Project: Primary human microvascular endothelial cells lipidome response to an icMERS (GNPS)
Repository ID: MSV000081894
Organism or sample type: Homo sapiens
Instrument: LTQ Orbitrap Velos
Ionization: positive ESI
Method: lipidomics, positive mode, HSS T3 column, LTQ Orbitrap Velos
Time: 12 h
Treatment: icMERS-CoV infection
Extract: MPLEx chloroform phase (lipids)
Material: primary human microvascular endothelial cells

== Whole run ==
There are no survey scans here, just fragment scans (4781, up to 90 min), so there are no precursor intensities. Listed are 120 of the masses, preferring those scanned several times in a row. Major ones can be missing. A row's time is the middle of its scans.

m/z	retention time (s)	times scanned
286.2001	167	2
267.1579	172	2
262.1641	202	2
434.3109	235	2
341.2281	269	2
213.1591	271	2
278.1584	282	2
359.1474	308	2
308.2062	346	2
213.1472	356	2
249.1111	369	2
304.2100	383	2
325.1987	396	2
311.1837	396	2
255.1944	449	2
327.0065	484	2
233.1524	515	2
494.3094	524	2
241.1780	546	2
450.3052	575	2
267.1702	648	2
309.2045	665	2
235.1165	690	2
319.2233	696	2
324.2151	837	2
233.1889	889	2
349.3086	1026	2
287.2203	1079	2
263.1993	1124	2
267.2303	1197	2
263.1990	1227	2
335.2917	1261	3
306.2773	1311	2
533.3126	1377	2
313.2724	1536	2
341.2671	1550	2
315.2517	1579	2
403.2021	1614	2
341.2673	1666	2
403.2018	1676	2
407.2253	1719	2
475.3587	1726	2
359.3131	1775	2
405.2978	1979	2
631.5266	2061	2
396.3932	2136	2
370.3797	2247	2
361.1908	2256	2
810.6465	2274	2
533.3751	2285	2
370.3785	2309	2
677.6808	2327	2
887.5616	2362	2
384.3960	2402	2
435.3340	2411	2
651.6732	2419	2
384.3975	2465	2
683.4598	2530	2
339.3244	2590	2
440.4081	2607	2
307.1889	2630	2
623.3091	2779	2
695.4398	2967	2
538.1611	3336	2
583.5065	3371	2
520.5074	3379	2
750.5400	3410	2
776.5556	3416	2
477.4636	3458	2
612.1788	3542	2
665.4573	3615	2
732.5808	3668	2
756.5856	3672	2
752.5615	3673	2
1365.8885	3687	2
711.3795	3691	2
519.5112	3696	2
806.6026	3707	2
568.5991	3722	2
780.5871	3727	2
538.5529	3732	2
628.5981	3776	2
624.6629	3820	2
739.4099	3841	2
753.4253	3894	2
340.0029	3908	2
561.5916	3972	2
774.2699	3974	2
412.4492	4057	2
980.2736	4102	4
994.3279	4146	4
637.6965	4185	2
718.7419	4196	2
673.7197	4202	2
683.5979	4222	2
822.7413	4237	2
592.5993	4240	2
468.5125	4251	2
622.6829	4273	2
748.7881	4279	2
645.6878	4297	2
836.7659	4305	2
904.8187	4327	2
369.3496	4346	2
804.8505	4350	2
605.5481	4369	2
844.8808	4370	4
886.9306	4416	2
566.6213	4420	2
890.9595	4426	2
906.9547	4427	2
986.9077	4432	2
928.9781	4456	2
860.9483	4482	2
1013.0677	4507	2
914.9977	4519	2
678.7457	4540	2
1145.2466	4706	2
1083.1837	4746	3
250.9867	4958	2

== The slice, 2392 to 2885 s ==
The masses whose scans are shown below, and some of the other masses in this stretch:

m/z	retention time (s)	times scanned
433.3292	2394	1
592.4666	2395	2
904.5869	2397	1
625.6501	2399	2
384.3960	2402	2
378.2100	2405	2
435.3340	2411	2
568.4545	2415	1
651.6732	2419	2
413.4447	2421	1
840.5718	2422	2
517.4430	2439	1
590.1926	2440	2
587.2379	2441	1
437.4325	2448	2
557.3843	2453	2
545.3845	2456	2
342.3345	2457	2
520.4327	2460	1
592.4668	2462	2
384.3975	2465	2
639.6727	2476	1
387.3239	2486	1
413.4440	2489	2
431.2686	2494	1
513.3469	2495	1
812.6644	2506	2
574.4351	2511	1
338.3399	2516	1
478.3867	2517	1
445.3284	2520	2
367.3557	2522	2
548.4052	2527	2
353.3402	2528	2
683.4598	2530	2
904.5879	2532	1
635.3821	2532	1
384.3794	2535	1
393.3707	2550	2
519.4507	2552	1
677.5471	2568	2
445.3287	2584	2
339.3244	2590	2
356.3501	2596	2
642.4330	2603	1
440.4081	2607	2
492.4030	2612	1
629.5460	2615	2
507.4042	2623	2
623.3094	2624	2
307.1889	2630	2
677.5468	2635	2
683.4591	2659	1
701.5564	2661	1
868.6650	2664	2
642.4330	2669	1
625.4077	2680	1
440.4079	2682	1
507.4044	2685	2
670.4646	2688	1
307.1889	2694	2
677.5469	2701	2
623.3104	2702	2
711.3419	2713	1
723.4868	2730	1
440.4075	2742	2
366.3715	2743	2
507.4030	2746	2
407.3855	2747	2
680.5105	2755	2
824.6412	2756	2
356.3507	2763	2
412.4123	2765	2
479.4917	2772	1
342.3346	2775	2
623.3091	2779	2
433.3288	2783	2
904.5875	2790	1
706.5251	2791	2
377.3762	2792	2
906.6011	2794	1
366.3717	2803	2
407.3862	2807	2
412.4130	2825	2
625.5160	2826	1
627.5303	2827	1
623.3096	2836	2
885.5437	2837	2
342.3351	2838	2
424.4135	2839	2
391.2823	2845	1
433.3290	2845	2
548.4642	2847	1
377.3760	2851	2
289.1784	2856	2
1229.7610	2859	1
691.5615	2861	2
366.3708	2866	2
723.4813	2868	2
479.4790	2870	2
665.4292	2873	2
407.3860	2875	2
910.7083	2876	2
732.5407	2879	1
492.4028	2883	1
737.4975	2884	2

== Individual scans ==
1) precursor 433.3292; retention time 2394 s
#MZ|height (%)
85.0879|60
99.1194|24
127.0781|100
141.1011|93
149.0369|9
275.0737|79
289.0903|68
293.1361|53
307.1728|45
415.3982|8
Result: Ion formula probably C27H45O4+. This scan alone may not settle the call. Much of the strong signal is not assigned to this ion.

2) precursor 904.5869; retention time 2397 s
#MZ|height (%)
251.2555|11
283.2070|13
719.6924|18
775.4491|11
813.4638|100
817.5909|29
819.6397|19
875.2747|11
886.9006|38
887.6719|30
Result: Ion formula probably C47H87NO13P+. Much of the strong signal is not assigned to this ion.

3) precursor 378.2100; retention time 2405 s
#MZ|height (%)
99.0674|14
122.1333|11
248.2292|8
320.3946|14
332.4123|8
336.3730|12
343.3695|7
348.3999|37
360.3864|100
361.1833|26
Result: Precursor loses NH3 to 361.1833. Formula: undetermined. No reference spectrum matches.

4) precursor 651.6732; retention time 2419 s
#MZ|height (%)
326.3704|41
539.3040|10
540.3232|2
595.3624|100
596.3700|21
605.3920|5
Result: The ion is C42H87N2O2+. This scan alone may not settle the call. Much of the strong signal is not assigned to this ion.

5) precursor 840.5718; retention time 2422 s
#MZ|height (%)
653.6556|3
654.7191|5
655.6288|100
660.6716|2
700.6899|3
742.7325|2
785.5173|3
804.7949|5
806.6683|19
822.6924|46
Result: Ion formula probably C46H83NO10P+.

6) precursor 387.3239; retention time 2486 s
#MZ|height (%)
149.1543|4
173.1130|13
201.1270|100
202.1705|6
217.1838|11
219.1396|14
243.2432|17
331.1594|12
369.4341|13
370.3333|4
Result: Ion formula probably C26H43O2+. Confidence 0.61.
Peak assignments:
  201.1270 C14H17O+

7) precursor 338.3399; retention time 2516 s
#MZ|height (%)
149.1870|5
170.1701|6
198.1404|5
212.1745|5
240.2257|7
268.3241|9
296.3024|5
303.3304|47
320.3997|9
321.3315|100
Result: Ion formula probably C22H44NO+. This scan alone may not settle the call.

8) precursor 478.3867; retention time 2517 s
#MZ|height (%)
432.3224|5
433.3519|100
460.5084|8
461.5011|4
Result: Tentative formulas, best first: C29H52NO4+, score 0.47. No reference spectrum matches.

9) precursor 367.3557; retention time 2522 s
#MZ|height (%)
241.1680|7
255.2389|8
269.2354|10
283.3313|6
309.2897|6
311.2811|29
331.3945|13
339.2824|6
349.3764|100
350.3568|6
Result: Ion formula probably C24H47O2+. Much of the strong signal is not assigned to this ion.

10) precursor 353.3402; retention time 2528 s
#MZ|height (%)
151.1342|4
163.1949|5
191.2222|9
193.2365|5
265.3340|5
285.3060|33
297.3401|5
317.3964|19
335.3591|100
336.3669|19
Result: The ion is C23H45O2+. This scan alone may not settle the call. Much of the strong signal is not assigned to this ion.

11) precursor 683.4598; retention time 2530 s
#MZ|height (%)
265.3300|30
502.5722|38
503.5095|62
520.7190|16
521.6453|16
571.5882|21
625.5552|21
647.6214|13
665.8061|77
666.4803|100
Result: Ion formula probably C40H63N2O7+. This ion alone may not settle the call. Much of the strong signal is not assigned to this ion.

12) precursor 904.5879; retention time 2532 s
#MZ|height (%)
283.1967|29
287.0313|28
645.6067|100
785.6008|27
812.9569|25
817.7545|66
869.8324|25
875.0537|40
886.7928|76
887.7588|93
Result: Ion formula probably C47H87NO13P+. Much of the strong signal is not assigned to this ion.

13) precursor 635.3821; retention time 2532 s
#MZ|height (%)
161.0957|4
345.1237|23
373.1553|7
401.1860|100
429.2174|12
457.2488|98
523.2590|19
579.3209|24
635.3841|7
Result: Precursor loses C4H8 to 579.3209. Tentative formulas, best first: C39H56O5P+, score 0.37. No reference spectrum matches.

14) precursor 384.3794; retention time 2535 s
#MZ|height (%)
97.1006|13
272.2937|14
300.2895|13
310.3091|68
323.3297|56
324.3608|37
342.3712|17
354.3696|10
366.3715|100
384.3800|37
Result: Ion C24H50NO2+, likely [M+H]+ of C24H49NO2; structure open. Confidence 0.74.
Peak assignments:
  97.1006 C7H13+
  272.2937 C17H38NO+
  300.2895 C18H38NO2+ (loss of C6H12)
  310.3091 C20H40NO+ (loss of C4H10O)
  323.3297 C22H43O+ (loss of C2H7NO)
  324.3608 C22H46N+ (loss of C2H4O2)
  342.3712 C22H48NO+ (loss of C2H2O)
  366.3715 C24H48NO+ (loss of H2O)
  384.3800 C24H50NO2+ (precursor)

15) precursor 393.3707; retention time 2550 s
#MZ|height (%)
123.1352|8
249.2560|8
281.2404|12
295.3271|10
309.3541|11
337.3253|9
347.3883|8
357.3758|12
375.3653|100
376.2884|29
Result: Ion formula probably C26H49O2+.

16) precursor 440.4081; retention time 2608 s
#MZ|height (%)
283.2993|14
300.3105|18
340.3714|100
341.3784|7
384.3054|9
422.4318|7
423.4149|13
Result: Ion formula probably C27H54NO3+. This scan alone may not settle the call.

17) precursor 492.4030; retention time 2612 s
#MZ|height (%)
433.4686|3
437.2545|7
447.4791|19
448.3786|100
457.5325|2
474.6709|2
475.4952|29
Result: Tentative formulas, best first: C30H54NO4+, score 0.17. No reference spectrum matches.

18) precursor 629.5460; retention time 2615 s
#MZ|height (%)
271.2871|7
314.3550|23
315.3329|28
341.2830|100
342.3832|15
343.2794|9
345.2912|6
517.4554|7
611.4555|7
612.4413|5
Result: Ion formula probably C41H73O4+. Confidence 0.58.
Peak assignments:
  341.2830 C24H37O+

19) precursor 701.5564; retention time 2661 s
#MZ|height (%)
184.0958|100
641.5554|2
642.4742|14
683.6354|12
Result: Ion C39H78N2O6P+, likely [M+H]+ of C39H77N2O6P; structure open. This scan alone may not settle the call. Confidence 0.73.
Peak assignments:
  184.0958 C9H14NO3+

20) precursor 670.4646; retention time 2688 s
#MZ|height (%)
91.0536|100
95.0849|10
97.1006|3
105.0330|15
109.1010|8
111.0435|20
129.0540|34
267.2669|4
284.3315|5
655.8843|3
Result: Tentative formulas, best first: C40H64NO7+, score 0.79. The first would be C40H63NO7 as [M+H]+. Assuming C40H64NO7+: peaks explained: 284.3315 C19H42N+, 129.0540 C6H9O3+, 111.0435 C6H7O2+, 109.1010 C8H13+, 105.0330 C7H5O+, 95.0849 C7H11+, 91.0536 C7H7+. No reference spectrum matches.

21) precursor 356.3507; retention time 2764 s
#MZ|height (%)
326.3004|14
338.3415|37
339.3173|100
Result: The ion is C22H46NO2+. Much of the strong signal is not assigned to this ion.

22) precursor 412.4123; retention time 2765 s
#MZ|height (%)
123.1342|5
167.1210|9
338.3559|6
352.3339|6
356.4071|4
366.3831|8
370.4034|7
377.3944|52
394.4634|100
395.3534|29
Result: Ion formula probably C26H54NO2+. This scan alone may not settle the call. Much of the strong signal is not assigned to this ion.

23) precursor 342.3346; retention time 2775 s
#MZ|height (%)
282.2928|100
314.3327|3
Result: Ion formula probably C21H44NO2+.

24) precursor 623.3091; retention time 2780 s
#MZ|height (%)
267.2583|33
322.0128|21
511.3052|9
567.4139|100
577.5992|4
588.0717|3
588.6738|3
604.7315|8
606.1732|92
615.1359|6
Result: Ion formula probably C38H43N2O6+. Much of the strong signal is not assigned to this ion.

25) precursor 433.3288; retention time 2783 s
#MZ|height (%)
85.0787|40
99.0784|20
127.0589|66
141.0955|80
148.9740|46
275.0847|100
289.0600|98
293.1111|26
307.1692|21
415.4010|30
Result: Ion formula probably C27H45O4+. This scan alone may not settle the call. Much of the strong signal is not assigned to this ion.

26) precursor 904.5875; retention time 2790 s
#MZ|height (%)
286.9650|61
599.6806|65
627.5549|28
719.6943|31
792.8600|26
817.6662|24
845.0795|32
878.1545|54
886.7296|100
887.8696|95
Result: Ion formula probably C47H87NO13P+. Much of the strong signal is not assigned to this ion.

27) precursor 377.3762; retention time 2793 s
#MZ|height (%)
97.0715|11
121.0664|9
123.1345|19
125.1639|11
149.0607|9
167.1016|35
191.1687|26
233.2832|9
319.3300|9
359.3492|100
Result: Ion formula probably C26H49O+. This scan alone may not settle the call. Much of the strong signal is not assigned to this ion.

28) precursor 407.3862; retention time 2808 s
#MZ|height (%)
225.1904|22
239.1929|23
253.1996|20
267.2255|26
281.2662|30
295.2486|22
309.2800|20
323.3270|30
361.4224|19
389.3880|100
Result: The ion is C27H51O2+. This scan alone may not settle the call. Much of the strong signal is not assigned to this ion.

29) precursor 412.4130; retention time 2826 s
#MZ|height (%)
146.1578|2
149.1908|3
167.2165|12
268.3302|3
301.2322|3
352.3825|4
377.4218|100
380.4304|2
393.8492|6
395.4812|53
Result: Ion formula probably C26H54NO2+. This scan alone may not settle the call. Much of the strong signal is not assigned to this ion.

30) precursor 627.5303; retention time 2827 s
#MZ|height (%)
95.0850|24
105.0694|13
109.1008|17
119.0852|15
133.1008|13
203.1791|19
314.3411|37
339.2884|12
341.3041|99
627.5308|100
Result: Ion formula probably C41H71O4+.
Peak assignments:
  95.0850 C7H11+
  105.0694 C8H9+
  109.1008 C8H13+
  119.0852 C9H11+
  133.1008 C10H13+
  203.1791 C15H23+
  339.2884 C21H39O3+
  341.3041 C21H41O3+
  627.5308 C41H71O4+ (precursor)

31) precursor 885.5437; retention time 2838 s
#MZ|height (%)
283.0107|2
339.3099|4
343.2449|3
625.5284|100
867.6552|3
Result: Ion C47H82O13P+, likely [M+H]+ of C47H81O13P; structure open. Confidence 0.89. Likely class: Glycerophospholipids. This scan alone may not settle the call.
Peak assignments:
  625.5284 C38H74O4P+

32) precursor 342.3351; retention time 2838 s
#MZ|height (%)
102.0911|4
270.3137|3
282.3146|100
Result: Ion formula probably C21H44NO2+. This scan alone may not settle the call. Confidence 0.89.
Structure candidates for C21H43NO2 [M+H]+, most likely first:
  3-(octadecylamino)propanoic acid, CCCCCCCCCCCCCCCCCCNCCC(=O)O 11%
  none of these 89%
Peak assignments:
  102.0911 C5H12NO+
  282.3146 C19H40N+ (loss of C2H4O2)

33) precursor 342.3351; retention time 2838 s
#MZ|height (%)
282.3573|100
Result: Ion formula probably C21H44NO2+. This scan alone may not settle the call. Much of the strong signal is not assigned to this ion.

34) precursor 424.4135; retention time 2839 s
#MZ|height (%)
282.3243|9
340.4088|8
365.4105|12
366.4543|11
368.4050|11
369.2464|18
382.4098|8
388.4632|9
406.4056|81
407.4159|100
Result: Ion formula probably C27H54NO2+. This scan alone may not settle the call.

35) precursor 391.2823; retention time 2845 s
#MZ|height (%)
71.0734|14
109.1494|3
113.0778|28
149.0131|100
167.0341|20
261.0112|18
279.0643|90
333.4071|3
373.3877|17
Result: Ion formula probably C24H39O4+. Much of the strong signal is not assigned to this ion.

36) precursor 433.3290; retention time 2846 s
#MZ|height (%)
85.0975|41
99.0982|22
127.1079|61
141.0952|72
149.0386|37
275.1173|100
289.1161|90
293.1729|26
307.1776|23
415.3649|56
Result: Ion formula probably C27H45O4+. Much of the strong signal is not assigned to this ion.

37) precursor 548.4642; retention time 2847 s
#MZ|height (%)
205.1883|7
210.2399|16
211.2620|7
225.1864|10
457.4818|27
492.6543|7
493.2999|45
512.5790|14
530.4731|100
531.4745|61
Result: Ion formula probably C34H62NO4+. This scan alone may not settle the call. Much of the strong signal is not assigned to this ion.

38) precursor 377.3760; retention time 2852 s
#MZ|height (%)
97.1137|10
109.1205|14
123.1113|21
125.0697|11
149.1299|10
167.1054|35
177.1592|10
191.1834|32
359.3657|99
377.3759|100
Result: Ion formula probably C26H49O+.

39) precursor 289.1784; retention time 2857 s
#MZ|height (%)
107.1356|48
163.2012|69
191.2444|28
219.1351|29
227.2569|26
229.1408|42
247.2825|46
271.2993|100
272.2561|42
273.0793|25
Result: Ion formula probably C18H25O3+. This scan alone may not settle the call. Much of the strong signal is not assigned to this ion.

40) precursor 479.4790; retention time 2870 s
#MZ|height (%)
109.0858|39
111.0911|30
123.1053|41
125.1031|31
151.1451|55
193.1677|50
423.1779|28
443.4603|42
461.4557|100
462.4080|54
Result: Ion formula probably C32H63O2+. This scan alone may not settle the call. Much of the strong signal is not assigned to this ion.

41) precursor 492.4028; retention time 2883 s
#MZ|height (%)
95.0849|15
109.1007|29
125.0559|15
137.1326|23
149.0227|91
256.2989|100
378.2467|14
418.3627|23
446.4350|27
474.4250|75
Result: Ion formula probably C30H54NO4+. The call may need more than this one scan. Confidence 0.65.
Peak assignments:
  95.0849 C7H11+
  109.1007 C8H13+
  137.1326 C10H17+
  149.0227 C8H5O3+
  256.2989 C17H38N+

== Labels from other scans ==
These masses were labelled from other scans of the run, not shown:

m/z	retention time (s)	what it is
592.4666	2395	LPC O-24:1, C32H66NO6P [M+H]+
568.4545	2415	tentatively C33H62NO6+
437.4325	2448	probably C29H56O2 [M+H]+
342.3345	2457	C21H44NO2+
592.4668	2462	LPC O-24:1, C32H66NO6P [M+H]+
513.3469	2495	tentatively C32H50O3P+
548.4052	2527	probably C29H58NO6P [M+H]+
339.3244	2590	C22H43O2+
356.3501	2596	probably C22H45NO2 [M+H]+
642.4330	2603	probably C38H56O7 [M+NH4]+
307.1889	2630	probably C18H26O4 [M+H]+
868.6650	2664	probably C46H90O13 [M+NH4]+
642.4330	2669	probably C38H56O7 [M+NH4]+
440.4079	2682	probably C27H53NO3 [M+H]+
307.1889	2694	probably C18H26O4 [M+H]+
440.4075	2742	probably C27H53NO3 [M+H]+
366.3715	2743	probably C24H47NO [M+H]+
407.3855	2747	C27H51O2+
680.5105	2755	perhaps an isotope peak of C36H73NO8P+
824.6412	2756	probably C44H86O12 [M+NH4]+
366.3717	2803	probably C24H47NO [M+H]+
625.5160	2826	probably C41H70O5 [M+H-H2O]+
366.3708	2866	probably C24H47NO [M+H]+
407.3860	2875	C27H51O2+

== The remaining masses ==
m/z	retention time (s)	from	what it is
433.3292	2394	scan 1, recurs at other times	tentatively C27H45O4+ (the spectrum may be mixed) (perhaps background, or a peak's tail)
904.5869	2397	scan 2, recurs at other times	tentatively C47H87NO13P+ (the spectrum may be mixed) (perhaps background, or a peak's tail)
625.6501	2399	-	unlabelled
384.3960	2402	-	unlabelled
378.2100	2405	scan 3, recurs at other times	unlabelled (perhaps background, or a peak's tail)
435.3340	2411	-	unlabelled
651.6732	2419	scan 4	probably C42H87N2O2+ (the spectrum may be mixed)
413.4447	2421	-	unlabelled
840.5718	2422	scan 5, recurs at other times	tentatively C46H83NO10P+ (perhaps background, or a peak's tail)
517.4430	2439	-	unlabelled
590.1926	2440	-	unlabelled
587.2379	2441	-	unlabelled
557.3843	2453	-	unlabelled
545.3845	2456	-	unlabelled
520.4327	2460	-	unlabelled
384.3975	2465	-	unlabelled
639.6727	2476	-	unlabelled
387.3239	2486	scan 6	tentatively C26H43O2+
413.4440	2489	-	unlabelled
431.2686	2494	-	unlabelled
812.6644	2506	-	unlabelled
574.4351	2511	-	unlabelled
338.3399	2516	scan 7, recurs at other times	tentatively C22H44NO+ (perhaps background, or a peak's tail)
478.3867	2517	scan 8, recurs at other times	unlabelled (perhaps background, or a peak's tail)
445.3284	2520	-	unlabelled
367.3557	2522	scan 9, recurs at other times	tentatively C24H47O2+ (the spectrum may be mixed) (perhaps background, or a peak's tail)
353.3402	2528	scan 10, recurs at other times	probably C23H45O2+ (the spectrum may be mixed) (perhaps background, or a peak's tail)
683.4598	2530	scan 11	tentatively C40H63N2O7+ (the spectrum may be mixed)
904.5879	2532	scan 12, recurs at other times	tentatively C47H87NO13P+ (the spectrum may be mixed) (perhaps background, or a peak's tail)
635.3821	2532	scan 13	unlabelled
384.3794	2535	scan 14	probably C24H49NO2 [M+H]+
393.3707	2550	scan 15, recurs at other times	tentatively C26H49O2+ (perhaps background, or a peak's tail)
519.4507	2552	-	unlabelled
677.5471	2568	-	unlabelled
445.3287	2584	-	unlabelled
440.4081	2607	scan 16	tentatively C27H54NO3+
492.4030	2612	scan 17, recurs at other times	unlabelled (perhaps background, or a peak's tail)
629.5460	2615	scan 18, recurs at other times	tentatively C41H73O4+ (perhaps background, or a peak's tail)
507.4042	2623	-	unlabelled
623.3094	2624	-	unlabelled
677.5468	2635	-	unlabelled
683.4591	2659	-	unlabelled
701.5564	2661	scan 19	probably C39H77N2O6P [M+H]+
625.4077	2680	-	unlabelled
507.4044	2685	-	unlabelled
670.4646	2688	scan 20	unlabelled
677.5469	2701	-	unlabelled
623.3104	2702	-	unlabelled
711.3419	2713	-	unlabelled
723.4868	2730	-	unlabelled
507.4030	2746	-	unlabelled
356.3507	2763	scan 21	probably C22H46NO2+ (the spectrum may be mixed)
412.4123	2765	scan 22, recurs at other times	tentatively C26H54NO2+ (the spectrum may be mixed) (perhaps background, or a peak's tail)
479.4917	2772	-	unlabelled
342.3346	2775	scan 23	tentatively C21H44NO2+
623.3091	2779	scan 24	tentatively C38H43N2O6+ (the spectrum may be mixed)
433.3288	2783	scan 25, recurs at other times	tentatively C27H45O4+ (the spectrum may be mixed) (perhaps background, or a peak's tail)
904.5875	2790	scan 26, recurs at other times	tentatively C47H87NO13P+ (the spectrum may be mixed) (perhaps background, or a peak's tail)
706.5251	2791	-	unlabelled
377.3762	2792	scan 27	tentatively C26H49O+ (the spectrum may be mixed)
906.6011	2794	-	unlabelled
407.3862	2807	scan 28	probably C27H51O2+ (the spectrum may be mixed)
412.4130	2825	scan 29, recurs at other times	tentatively C26H54NO2+ (the spectrum may be mixed) (perhaps background, or a peak's tail)
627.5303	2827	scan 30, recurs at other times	tentatively C41H71O4+ (perhaps background, or a peak's tail)
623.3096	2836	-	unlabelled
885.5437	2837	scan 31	probably C47H81O13P [M+H]+
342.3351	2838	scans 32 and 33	tentatively C21H44NO2+
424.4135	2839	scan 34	tentatively C27H54NO2+
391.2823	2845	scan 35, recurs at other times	tentatively C24H39O4+ (the spectrum may be mixed) (perhaps background, or a peak's tail)
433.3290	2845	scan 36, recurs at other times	tentatively C27H45O4+ (the spectrum may be mixed) (perhaps background, or a peak's tail)
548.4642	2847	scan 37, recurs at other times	tentatively C34H62NO4+ (the spectrum may be mixed) (perhaps background, or a peak's tail)
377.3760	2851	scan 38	tentatively C26H49O+
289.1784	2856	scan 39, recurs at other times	tentatively C18H25O3+ (the spectrum may be mixed) (perhaps background, or a peak's tail)
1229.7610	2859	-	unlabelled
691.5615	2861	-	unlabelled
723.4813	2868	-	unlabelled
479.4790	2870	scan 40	tentatively C32H63O2+ (the spectrum may be mixed)
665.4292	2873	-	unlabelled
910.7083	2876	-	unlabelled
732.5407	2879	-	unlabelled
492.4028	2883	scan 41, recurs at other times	tentatively C30H54NO4+ (perhaps background, or a peak's tail)
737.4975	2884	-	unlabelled